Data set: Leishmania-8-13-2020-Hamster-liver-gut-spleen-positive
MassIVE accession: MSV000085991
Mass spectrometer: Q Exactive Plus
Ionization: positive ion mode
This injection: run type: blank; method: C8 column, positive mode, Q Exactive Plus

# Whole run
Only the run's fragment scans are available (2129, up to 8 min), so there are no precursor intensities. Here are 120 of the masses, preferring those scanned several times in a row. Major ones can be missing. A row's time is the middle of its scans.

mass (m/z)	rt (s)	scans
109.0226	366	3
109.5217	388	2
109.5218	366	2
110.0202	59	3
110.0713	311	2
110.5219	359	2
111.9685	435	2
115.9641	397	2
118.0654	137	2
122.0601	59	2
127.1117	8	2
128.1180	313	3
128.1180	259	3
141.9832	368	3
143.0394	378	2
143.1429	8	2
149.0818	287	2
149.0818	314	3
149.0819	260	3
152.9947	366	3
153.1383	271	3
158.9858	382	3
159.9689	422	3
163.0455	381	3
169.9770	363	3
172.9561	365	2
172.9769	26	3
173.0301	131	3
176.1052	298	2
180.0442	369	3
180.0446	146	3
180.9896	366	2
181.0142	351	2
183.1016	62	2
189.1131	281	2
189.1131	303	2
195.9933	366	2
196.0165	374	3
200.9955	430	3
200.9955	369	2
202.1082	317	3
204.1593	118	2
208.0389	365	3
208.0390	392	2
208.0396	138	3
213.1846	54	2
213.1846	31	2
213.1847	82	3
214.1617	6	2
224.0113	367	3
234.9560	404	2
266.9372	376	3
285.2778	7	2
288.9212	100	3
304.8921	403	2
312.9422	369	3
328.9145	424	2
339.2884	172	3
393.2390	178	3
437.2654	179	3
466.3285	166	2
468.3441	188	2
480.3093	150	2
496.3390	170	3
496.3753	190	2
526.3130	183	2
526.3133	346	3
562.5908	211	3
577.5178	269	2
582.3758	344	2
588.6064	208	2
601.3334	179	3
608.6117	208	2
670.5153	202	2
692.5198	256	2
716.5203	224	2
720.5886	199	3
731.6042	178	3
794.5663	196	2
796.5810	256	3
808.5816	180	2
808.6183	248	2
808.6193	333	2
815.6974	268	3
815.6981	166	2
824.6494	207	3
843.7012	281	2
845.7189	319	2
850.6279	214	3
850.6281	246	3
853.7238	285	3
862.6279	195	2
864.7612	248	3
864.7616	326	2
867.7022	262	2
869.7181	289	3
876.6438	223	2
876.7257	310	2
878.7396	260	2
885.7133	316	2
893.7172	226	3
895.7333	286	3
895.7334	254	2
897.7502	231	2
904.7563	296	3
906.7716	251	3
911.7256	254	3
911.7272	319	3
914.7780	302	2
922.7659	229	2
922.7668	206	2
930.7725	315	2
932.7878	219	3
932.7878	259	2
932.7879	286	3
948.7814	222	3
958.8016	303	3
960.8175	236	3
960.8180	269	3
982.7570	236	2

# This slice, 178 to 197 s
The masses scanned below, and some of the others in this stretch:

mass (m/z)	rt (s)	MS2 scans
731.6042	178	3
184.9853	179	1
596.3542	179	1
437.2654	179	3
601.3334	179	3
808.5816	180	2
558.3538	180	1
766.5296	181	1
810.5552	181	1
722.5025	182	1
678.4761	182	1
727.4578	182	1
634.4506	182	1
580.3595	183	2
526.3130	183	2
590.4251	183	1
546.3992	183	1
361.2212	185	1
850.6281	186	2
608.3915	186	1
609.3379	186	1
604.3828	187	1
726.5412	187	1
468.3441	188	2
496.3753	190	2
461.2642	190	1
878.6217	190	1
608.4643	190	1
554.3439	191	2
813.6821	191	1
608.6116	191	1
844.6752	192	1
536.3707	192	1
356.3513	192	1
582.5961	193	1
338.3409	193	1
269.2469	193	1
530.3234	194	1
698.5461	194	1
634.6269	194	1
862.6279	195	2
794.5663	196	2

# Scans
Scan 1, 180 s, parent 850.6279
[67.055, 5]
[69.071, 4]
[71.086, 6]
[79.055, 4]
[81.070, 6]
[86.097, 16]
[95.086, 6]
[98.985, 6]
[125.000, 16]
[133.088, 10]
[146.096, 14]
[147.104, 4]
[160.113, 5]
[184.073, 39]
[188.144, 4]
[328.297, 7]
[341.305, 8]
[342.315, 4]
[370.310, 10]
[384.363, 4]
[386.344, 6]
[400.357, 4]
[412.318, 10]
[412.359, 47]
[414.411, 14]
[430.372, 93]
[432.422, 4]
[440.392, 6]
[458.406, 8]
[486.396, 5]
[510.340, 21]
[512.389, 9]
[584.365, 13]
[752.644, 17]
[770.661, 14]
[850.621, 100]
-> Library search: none. No confident formula. Low-mass fragments fit 146.096 C10H12N+, 95.086 C7H11+, 86.097 C5H12N+, 81.070 C6H9+, 71.086 C5H11+, 67.055 C5H7+.

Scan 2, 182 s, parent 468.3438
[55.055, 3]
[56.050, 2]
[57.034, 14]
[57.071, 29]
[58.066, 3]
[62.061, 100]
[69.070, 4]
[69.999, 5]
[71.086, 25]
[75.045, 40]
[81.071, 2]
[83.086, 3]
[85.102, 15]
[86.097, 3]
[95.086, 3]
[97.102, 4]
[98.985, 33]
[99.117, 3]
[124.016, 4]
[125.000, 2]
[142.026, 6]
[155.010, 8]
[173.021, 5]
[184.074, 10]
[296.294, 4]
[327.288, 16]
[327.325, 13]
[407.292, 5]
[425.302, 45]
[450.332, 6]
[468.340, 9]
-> Composition C23H51NO6P+; not identified further. (p = 1.00). Likely class: Glycerophospholipids.
Assigned peaks: m/z 57.034 C3H5O+ | m/z 57.071 C4H9+ | m/z 62.061 C2H8NO+ | m/z 69.070 C5H9+ | m/z 71.086 C5H11+ | m/z 75.045 C3H7O2+ | m/z 85.102 C6H13+ | m/z 98.985 H4O4P+ | m/z 124.016 C2H7NO3P+ | m/z 142.026 C2H9NO4P+ | m/z 155.010 C3H8O5P+ | m/z 173.021 C3H10O6P+ | m/z 184.074 C5H15NO4P+ | m/z 327.325 C21H43O2+ (loss of C2H8NO4P) | m/z 407.292 C21H44O5P+ (loss of C2H7NO) | m/z 425.302 C21H46O6P+ (loss of C2H5N)

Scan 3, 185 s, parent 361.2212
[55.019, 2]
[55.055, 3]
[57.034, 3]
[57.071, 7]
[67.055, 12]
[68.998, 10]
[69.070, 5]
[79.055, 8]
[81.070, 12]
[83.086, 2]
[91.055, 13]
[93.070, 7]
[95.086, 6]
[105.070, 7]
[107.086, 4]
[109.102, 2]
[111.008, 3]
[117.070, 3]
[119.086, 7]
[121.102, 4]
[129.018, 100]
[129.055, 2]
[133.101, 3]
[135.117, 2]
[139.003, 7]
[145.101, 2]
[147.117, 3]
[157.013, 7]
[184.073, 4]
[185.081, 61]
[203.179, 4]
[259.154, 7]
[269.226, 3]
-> Tentatively Tributyl citrate, CCCCOC(=O)CC(O)(CC(=O)OCCCC)C(=O)OCCCC or a related isomer (C18H32O7, [M+H]+). A better scan would help confirm this. (p = 0.58).
Assigned peaks: m/z 57.071 C4H9+ | m/z 67.055 C5H7+ | m/z 68.998 C3HO2+ | m/z 69.070 C5H9+ | m/z 79.055 C6H7+ | m/z 81.070 C6H9+ | m/z 91.055 C7H7+ | m/z 93.070 C7H9+ | m/z 95.086 C7H11+ | m/z 105.070 C8H9+ | m/z 119.086 C9H11+ | m/z 121.102 C9H13+ | m/z 129.018 C5H5O4+ | m/z 157.013 C6H5O5+ | m/z 185.081 C9H13O4+ (loss of C9H20O3)

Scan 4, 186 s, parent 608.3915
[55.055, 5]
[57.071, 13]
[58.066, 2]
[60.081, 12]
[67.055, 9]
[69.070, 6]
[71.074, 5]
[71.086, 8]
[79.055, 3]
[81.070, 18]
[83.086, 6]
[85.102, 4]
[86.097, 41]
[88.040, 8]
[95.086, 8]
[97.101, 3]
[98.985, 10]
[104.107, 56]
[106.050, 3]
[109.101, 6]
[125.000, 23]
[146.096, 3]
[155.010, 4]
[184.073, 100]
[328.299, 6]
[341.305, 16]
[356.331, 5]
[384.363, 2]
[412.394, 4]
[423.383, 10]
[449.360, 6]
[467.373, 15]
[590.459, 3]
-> Best ion formula, uncertain: C30H59NO9P+. (p = 0.83). Likely class: Glycerophospholipids.
Assigned peaks: m/z 55.055 C4H7+ | m/z 57.071 C4H9+ | m/z 60.081 C3H10N+ | m/z 67.055 C5H7+ | m/z 69.070 C5H9+ | m/z 71.086 C5H11+ | m/z 81.070 C6H9+ | m/z 83.086 C6H11+ | m/z 85.102 C6H13+ | m/z 86.097 C5H12N+ | m/z 88.040 C3H6NO2+ | m/z 95.086 C7H11+ | m/z 98.985 H4O4P+ | m/z 104.107 C5H14NO+ | m/z 109.101 C8H13+ | m/z 125.000 C2H6O4P+ | m/z 184.073 C5H15NO4P+ | m/z 341.305 C21H41O3+ | m/z 412.394 C29H50N+ | m/z 423.383 C27H51O3+ (loss of C3H8NO6P) | m/z 467.373 C28H51O5+ (loss of C2H8NO4P)

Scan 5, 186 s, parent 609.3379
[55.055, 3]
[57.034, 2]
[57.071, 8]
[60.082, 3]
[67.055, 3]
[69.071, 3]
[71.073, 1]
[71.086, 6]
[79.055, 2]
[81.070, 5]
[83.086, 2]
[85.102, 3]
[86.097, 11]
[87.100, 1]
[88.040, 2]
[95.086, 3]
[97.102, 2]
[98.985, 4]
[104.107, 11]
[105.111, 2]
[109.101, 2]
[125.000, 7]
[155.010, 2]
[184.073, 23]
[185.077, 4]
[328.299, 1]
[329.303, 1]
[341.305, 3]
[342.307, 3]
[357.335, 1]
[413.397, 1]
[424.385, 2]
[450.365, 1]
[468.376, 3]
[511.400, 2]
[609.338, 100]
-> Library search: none. No confident formula. Low-mass fragments fit 109.101 C8H13+, 104.107 C5H14NO+, 97.102 C7H13+, 95.086 C7H11+, 88.040 C3H6NO2+, 86.097 C5H12N+, 85.102 C6H13+, 83.086 C6H11+, 81.070 C6H9+, 79.055 C6H7+, 71.086 C5H11+, 69.071 C5H9+, 67.055 C5H7+, 60.082 C3H10N+, 57.071 C4H9+, 57.034 C3H5O+, 55.055 C4H7+.

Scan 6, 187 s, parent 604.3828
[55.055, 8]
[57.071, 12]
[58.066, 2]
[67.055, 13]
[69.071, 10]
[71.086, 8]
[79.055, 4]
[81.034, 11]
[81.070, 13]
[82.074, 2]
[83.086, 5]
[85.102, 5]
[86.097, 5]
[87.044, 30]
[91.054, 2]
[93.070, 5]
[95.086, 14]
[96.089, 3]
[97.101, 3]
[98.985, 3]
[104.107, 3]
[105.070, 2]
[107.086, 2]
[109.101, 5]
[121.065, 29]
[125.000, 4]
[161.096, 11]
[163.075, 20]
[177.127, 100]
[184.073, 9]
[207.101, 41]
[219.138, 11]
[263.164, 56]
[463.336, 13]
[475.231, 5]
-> Tentatively Cc1cc(CCC(=O)OCCOCCOCCOC(=O)CCc2cc(C)c(O)c(C(C)(C)C)c2)cc(C(C)(C)C)c1O (C34H50O8, [M+NH4]+). (p = 0.58). Likely class: Benzene and substituted derivatives.
Candidates for C34H50O8 [M+NH4]+, with the chance of each: Cc1cc(CCC(=O)OCCOCCOCCOC(=O)CCc2cc(C)c(O)c(C(C)(C)C)c2)cc(C(C)(C)C)c1O: 0.58 | none of these: 0.42
Assigned peaks: m/z 55.055 C4H7+ | m/z 57.071 C4H9+ | m/z 67.055 C5H7+ | m/z 69.071 C5H9+ | m/z 71.086 C5H11+ | m/z 79.055 C6H7+ | m/z 81.034 C5H5O+ | m/z 81.070 C6H9+ | m/z 83.086 C6H11+ | m/z 85.102 C6H13+ | m/z 87.044 C4H7O2+ | m/z 93.070 C7H9+ | m/z 95.086 C7H11+ | m/z 109.101 C8H13+ | m/z 121.065 C8H9O+ | m/z 161.096 C11H13O+ | m/z 163.075 C10H11O2+ | m/z 177.127 C12H17O+ | m/z 207.101 C12H15O3+ | m/z 219.138 C14H19O2+ | m/z 263.164 C16H23O3+

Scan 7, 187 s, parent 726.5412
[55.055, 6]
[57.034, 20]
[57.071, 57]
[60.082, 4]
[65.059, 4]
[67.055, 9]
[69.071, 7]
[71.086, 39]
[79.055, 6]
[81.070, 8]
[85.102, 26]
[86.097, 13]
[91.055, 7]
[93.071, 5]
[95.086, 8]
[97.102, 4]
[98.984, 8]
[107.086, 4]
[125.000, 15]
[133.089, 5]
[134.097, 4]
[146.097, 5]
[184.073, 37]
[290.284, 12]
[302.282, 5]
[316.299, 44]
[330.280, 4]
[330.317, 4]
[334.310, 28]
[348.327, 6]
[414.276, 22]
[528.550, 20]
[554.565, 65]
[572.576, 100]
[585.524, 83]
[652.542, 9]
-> Best ion formula, uncertain: C41H77NO7P+. (p = 0.76).
Assigned peaks: m/z 55.055 C4H7+ | m/z 57.034 C3H5O+ | m/z 57.071 C4H9+ | m/z 67.055 C5H7+ | m/z 69.071 C5H9+ | m/z 71.086 C5H11+ | m/z 79.055 C6H7+ | m/z 81.070 C6H9+ | m/z 85.102 C6H13+ | m/z 86.097 C5H12N+ | m/z 91.055 C7H7+ | m/z 93.071 C7H9+ | m/z 95.086 C7H11+ | m/z 97.102 C7H13+ | m/z 98.984 H4O4P+ | m/z 125.000 C2H6O4P+ | m/z 146.097 C10H12N+ | m/z 184.073 C5H15NO4P+ | m/z 316.299 C22H38N+ | m/z 330.280 C22H36NO+ | m/z 330.317 C23H40N+ | m/z 334.310 C22H40NO+ | m/z 348.327 C23H42NO+ | m/z 528.550 C37H70N+ (loss of C4H7O7P) | m/z 572.576 C39H74NO+ (loss of C2H3O6P) | m/z 585.524 C39H69O3+ (loss of C2H8NO4P)

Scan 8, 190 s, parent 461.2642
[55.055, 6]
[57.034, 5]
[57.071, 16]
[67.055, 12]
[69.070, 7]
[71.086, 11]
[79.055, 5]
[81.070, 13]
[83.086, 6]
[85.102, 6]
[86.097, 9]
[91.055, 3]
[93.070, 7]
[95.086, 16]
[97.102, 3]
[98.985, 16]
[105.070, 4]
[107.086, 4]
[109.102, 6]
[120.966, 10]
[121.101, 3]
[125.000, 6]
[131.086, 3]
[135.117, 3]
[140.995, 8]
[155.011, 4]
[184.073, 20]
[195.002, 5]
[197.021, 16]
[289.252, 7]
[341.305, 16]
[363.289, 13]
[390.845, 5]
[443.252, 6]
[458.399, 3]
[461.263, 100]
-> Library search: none. No confident formula. Neutral losses: H3PO4 to 363.289. Low-mass fragments fit 135.117 C10H15+, 131.086 C10H11+, 121.101 C9H13+, 109.102 C8H13+, 107.086 C8H11+, 105.070 C8H9+, 97.102 C7H13+, 95.086 C7H11+, 93.070 C7H9+, 91.055 C7H7+, 86.097 C5H12N+, 85.102 C6H13+, 83.086 C6H11+, 81.070 C6H9+, 79.055 C6H7+, 71.086 C5H11+, 69.070 C5H9+, 67.055 C5H7+, 57.071 C4H9+, 57.034 C3H5O+, 55.055 C4H7+.

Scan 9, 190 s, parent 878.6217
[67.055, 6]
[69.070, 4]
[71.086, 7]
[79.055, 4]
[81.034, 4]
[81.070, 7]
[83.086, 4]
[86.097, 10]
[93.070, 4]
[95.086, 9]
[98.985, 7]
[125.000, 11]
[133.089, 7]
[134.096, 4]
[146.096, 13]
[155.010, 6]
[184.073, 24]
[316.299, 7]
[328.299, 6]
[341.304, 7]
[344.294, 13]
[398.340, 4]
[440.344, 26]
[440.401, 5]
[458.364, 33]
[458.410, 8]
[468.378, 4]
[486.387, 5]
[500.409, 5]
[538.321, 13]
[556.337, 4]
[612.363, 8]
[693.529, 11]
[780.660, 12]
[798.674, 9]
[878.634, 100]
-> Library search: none. No confident formula. Low-mass fragments fit 146.096 C10H12N+, 134.096 C9H12N+, 95.086 C7H11+, 93.070 C7H9+, 86.097 C5H12N+, 83.086 C6H11+, 81.070 C6H9+, 81.034 C5H5O+, 79.055 C6H7+, 71.086 C5H11+, 69.070 C5H9+, 67.055 C5H7+.

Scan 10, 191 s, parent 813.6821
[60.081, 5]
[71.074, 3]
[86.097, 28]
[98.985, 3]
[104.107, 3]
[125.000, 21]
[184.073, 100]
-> SM 42:2;O2, C47H93N2O6P, [M+H]+; sphingomyelin by its class-specific fragments.
Assigned peaks: m/z 60.081 C3H10N+ | m/z 86.097 C5H12N+ | m/z 125.000 C2H6O4P+ | m/z 184.073 C5H15NO4P+

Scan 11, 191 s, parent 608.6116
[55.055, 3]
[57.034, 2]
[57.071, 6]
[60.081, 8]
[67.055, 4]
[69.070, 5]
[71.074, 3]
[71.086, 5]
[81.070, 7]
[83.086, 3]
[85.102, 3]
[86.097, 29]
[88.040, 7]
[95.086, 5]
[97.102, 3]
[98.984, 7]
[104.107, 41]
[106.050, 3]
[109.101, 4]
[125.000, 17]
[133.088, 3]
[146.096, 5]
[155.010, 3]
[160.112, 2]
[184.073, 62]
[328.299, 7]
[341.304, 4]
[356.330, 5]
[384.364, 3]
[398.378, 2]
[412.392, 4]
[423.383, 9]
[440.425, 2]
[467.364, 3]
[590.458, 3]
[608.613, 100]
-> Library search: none. No confident formula. Low-mass fragments fit 146.096 C10H12N+, 109.101 C8H13+, 106.050 C3H8NO3+, 104.107 C5H14NO+, 95.086 C7H11+, 88.040 C3H6NO2+, 86.097 C5H12N+, 83.086 C6H11+, 81.070 C6H9+, 71.086 C5H11+, 69.070 C5H9+, 67.055 C5H7+, 60.081 C3H10N+, 57.071 C4H9+, 55.055 C4H7+.

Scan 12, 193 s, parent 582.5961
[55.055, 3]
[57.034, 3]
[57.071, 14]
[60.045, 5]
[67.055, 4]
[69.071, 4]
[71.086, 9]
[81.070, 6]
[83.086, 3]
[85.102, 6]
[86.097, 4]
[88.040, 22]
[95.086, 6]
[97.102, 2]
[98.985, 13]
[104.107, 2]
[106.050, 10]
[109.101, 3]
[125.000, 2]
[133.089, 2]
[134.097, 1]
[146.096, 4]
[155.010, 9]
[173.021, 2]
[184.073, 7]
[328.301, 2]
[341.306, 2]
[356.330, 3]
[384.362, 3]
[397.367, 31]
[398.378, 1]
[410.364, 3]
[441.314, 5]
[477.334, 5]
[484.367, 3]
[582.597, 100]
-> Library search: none. No confident formula. Low-mass fragments fit 146.096 C10H12N+, 109.101 C8H13+, 106.050 C3H8NO3+, 104.107 C5H14NO+, 97.102 C7H13+, 95.086 C7H11+, 88.040 C3H6NO2+, 86.097 C5H12N+, 85.102 C6H13+, 83.086 C6H11+, 81.070 C6H9+, 71.086 C5H11+, 69.071 C5H9+, 67.055 C5H7+, 60.045 C2H6NO+, 57.071 C4H9+, 57.034 C3H5O+, 55.055 C4H7+.

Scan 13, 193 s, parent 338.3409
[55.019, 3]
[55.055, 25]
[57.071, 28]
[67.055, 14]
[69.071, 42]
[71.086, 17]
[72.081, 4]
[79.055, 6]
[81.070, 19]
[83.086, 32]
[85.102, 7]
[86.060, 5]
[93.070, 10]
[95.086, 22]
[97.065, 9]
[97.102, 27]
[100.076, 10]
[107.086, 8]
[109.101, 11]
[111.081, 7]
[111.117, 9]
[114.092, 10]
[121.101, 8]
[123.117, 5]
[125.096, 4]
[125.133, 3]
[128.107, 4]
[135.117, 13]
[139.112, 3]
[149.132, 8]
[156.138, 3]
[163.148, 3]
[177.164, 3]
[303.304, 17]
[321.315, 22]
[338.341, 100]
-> Composition C22H44NO+; not identified further. (p = 1.00).
Assigned peaks: m/z 55.019 C3H3O+ | m/z 55.055 C4H7+ | m/z 57.071 C4H9+ | m/z 67.055 C5H7+ | m/z 69.071 C5H9+ | m/z 71.086 C5H11+ | m/z 72.081 C4H10N+ | m/z 79.055 C6H7+ | m/z 81.070 C6H9+ | m/z 83.086 C6H11+ | m/z 85.102 C6H13+ | m/z 86.060 C4H8NO+ | m/z 93.070 C7H9+ | m/z 95.086 C7H11+ | m/z 97.065 C6H9O+ | m/z 97.102 C7H13+ | m/z 100.076 C5H10NO+ | m/z 107.086 C8H11+ | m/z 109.101 C8H13+ | m/z 111.081 C7H11O+ | m/z 111.117 C8H15+ | m/z 114.092 C6H12NO+ | m/z 121.101 C9H13+ | m/z 123.117 C9H15+ | m/z 125.096 C8H13O+ | m/z 125.133 C9H17+ | m/z 128.107 C7H14NO+ | m/z 135.117 C10H15+ | m/z 139.112 C9H15O+ (loss of C13H29N) | m/z 149.132 C11H17+ | m/z 156.138 C9H18NO+ (loss of C13H26) | m/z 163.148 C12H19+ | m/z 177.164 C13H21+ | m/z 303.304 C22H39+ (loss of H2O + NH3) | m/z 338.341 precursor

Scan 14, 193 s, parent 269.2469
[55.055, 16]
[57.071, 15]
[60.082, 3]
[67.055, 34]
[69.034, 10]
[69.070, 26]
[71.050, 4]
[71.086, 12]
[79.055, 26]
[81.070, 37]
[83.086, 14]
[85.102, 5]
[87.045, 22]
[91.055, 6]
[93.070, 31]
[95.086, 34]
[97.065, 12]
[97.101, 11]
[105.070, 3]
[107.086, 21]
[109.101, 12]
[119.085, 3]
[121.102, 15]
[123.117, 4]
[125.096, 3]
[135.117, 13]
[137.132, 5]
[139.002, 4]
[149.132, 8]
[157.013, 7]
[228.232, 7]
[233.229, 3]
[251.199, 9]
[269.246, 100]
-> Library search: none. Ranked ion formulas (unconfirmed): C17H33O2+ 0.90. Under C17H33O2+: assigned ions: 135.117 C10H15+, 125.096 C8H13O+, 123.117 C9H15+, 121.102 C9H13+, 119.085 C9H11+, 109.101 C8H13+, 107.086 C8H11+, 105.070 C8H9+, 97.101 C7H13+, 97.065 C6H9O+, 95.086 C7H11+, 93.070 C7H9+, 91.055 C7H7+, 87.045 C4H7O2+, 85.102 C6H13+, 83.086 C6H11+, 81.070 C6H9+, 79.055 C6H7+, 71.086 C5H11+, 71.050 C4H7O+, 69.070 C5H9+, 69.034 C4H5O+, 67.055 C5H7+, 57.071 C4H9+, 55.055 C4H7+.

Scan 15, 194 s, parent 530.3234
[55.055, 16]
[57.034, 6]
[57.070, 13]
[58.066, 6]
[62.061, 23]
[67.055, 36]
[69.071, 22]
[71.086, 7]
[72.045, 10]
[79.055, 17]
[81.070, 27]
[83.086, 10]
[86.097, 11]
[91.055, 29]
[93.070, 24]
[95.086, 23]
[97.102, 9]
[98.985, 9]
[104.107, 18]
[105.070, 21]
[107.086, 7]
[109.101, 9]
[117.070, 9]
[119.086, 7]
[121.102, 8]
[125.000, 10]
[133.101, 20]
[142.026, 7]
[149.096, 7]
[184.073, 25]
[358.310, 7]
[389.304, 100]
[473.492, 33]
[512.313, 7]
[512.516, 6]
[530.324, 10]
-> Composition C27H49NO7P+; not identified further. (p = 1.00). Likely class: Glycerophospholipids.
Assigned peaks: m/z 55.055 C4H7+ | m/z 57.034 C3H5O+ | m/z 57.070 C4H9+ | m/z 58.066 C3H8N+ | m/z 62.061 C2H8NO+ | m/z 67.055 C5H7+ | m/z 69.071 C5H9+ | m/z 71.086 C5H11+ | m/z 72.045 C3H6NO+ | m/z 79.055 C6H7+ | m/z 81.070 C6H9+ | m/z 83.086 C6H11+ | m/z 86.097 C5H12N+ | m/z 91.055 C7H7+ | m/z 93.070 C7H9+ | m/z 95.086 C7H11+ | m/z 97.102 C7H13+ | m/z 98.985 H4O4P+ | m/z 104.107 C5H14NO+ | m/z 105.070 C8H9+ | m/z 107.086 C8H11+ | m/z 109.101 C8H13+ | m/z 117.070 C9H9+ | m/z 119.086 C9H11+ | m/z 121.102 C9H13+ | m/z 125.000 C2H6O4P+ | m/z 133.101 C10H13+ | m/z 142.026 C2H9NO4P+ | m/z 149.096 C10H13O+ | m/z 184.073 C5H15NO4P+ | m/z 358.310 C24H40NO+ (loss of C3H9O6P) | m/z 389.304 C25H41O3+ (loss of C2H8NO4P) | m/z 530.324 precursor

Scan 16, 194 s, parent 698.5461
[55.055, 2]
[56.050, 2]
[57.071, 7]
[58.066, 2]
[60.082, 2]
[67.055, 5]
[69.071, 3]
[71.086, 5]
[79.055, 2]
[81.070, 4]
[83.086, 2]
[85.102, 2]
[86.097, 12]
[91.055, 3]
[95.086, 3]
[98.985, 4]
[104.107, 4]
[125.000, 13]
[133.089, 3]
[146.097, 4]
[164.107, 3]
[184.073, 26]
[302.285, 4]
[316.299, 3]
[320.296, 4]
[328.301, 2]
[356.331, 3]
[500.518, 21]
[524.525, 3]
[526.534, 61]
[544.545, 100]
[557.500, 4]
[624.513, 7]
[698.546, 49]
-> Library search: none. Ranked ion formulas (unconfirmed): C40H77NO6P+ 0.71. Under C40H77NO6P+: fragment formulas: 624.513 C37H71NO4P+, 544.545 C37H70NO+, 500.518 C35H66N+, 320.296 C21H38NO+, 302.285 C21H36N+, 184.073 C5H15NO4P+, 125.000 C2H6O4P+, 104.107 C5H14NO+, 86.097 C5H12N+, 81.070 C6H9+, 71.086 C5H11+, 67.055 C5H7+, 57.071 C4H9+.

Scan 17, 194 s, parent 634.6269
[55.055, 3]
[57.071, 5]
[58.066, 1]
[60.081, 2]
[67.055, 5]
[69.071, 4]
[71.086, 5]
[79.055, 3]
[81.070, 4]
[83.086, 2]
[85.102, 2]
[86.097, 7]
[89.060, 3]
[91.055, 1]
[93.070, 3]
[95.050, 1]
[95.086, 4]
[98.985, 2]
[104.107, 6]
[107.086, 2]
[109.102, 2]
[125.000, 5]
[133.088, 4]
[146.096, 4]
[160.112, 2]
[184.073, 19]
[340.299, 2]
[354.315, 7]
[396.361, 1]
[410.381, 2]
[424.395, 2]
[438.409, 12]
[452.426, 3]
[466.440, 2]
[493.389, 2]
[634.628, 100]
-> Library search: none. No confident formula. Low-mass fragments fit 160.112 C11H14N+, 146.096 C10H12N+, 109.102 C8H13+, 107.086 C8H11+, 104.107 C5H14NO+, 95.086 C7H11+, 95.050 C6H7O+, 93.070 C7H9+, 91.055 C7H7+, 89.060 C4H9O2+, 86.097 C5H12N+, 85.102 C6H13+, 83.086 C6H11+, 81.070 C6H9+, 79.055 C6H7+, 71.086 C5H11+, 69.071 C5H9+, 67.055 C5H7+, 60.081 C3H10N+, 58.066 C3H8N+, 57.071 C4H9+, 55.055 C4H7+.

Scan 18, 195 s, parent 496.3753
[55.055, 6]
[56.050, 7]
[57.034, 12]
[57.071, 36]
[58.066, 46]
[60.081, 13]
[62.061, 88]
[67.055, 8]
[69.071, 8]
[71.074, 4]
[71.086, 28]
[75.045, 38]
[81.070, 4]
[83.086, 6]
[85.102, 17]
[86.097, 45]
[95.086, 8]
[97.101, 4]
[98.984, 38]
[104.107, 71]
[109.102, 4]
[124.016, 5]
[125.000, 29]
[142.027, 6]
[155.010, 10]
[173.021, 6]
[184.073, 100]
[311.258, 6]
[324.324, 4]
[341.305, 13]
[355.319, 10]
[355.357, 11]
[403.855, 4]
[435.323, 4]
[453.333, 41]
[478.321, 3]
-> Composition C25H55NO6P+; not identified further. (p = 1.00). Likely class: Glycerophospholipids.
Assigned peaks: m/z 55.055 C4H7+ | m/z 56.050 C3H6N+ | m/z 57.034 C3H5O+ | m/z 57.071 C4H9+ | m/z 58.066 C3H8N+ | m/z 60.081 C3H10N+ | m/z 62.061 C2H8NO+ | m/z 67.055 C5H7+ | m/z 69.071 C5H9+ | m/z 71.086 C5H11+ | m/z 75.045 C3H7O2+ | m/z 81.070 C6H9+ | m/z 83.086 C6H11+ | m/z 85.102 C6H13+ | m/z 86.097 C5H12N+ | m/z 95.086 C7H11+ | m/z 97.101 C7H13+ | m/z 98.984 H4O4P+ | m/z 104.107 C5H14NO+ | m/z 124.016 C2H7NO3P+ | m/z 125.000 C2H6O4P+ | m/z 142.027 C2H9NO4P+ | m/z 155.010 C3H8O5P+ | m/z 173.021 C3H10O6P+ | m/z 184.073 C5H15NO4P+ | m/z 341.305 C21H41O3+ | m/z 355.357 C23H47O2+ (loss of C2H8NO4P) | m/z 453.333 C23H50O6P+ (loss of C2H5N)

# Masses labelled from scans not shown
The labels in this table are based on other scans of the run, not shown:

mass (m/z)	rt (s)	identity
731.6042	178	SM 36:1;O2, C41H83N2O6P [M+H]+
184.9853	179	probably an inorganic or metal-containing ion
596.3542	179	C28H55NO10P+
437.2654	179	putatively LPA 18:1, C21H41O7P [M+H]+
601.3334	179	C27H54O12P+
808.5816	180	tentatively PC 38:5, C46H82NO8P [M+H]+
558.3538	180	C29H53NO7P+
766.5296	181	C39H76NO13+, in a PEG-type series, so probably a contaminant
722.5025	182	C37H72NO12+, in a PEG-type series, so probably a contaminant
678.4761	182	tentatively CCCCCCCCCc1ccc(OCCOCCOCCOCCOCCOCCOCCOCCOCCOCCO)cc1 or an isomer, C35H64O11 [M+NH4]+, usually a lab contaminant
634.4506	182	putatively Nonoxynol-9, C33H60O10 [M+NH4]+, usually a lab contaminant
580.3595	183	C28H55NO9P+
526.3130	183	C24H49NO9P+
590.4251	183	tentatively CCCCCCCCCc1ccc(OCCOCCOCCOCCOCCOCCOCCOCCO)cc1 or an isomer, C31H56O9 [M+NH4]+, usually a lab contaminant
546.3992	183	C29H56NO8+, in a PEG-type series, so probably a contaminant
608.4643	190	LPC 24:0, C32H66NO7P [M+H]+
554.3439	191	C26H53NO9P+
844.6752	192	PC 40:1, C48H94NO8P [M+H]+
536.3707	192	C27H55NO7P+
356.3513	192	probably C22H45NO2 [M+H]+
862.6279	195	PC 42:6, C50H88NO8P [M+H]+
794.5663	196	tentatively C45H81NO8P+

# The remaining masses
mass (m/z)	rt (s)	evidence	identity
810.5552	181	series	probably an ethoxylated polymer, in a series 44.026 Da apart in neutral mass
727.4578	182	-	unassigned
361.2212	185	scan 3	tentatively Tributyl citrate or an isomer, C18H32O7 [M+H]+, usually a lab contaminant
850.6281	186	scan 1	unassigned
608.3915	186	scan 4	tentatively C30H59NO9P+
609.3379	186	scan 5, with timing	probably [M+Na]+ of the molecule that gives 604.3828 (C34H50O8), usually a lab contaminant
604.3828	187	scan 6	tentatively Cc1cc(CCC(=O)OCCOCCOCCOC(=O)CCc2cc(C)c(O)c(C(C)(C)C)c2)cc(C(C)(C)C)c1O, C34H50O8 [M+NH4]+, usually a lab contaminant
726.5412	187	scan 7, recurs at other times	tentatively C41H77NO7P+ (perhaps background, or a peak's tail)
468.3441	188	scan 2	C23H51NO6P+
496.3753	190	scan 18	C25H55NO6P+
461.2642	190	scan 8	unassigned
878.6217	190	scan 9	unassigned
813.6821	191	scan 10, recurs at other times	SM 42:2;O2, C47H93N2O6P [M+H]+ (perhaps background, or a peak's tail)
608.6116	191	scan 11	unassigned
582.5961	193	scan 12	unassigned
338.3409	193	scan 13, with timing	probably [M+H-H2O]+ of the molecule that gives 356.3513 (C22H45NO2)
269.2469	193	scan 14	unassigned
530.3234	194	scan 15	C27H49NO7P+
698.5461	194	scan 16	unassigned
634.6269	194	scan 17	unassigned

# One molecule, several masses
- At 187 s, 2 masses probably come from one molecule, tentatively Cc1cc(CCC(=O)OCCOCCOCCOC(=O)CCc2cc(C)c(O)c(C(C)(C)C)c2)cc(C(C)(C)C)c1O (C34H50O8), usually a lab contaminant: 604.3828 [M+NH4]+ and 609.3379 [M+Na]+.
- At 192 s, 2 masses probably come from one molecule, C22H45NO2: 356.3513 [M+H]+ and 338.3409 [M+H-H2O]+.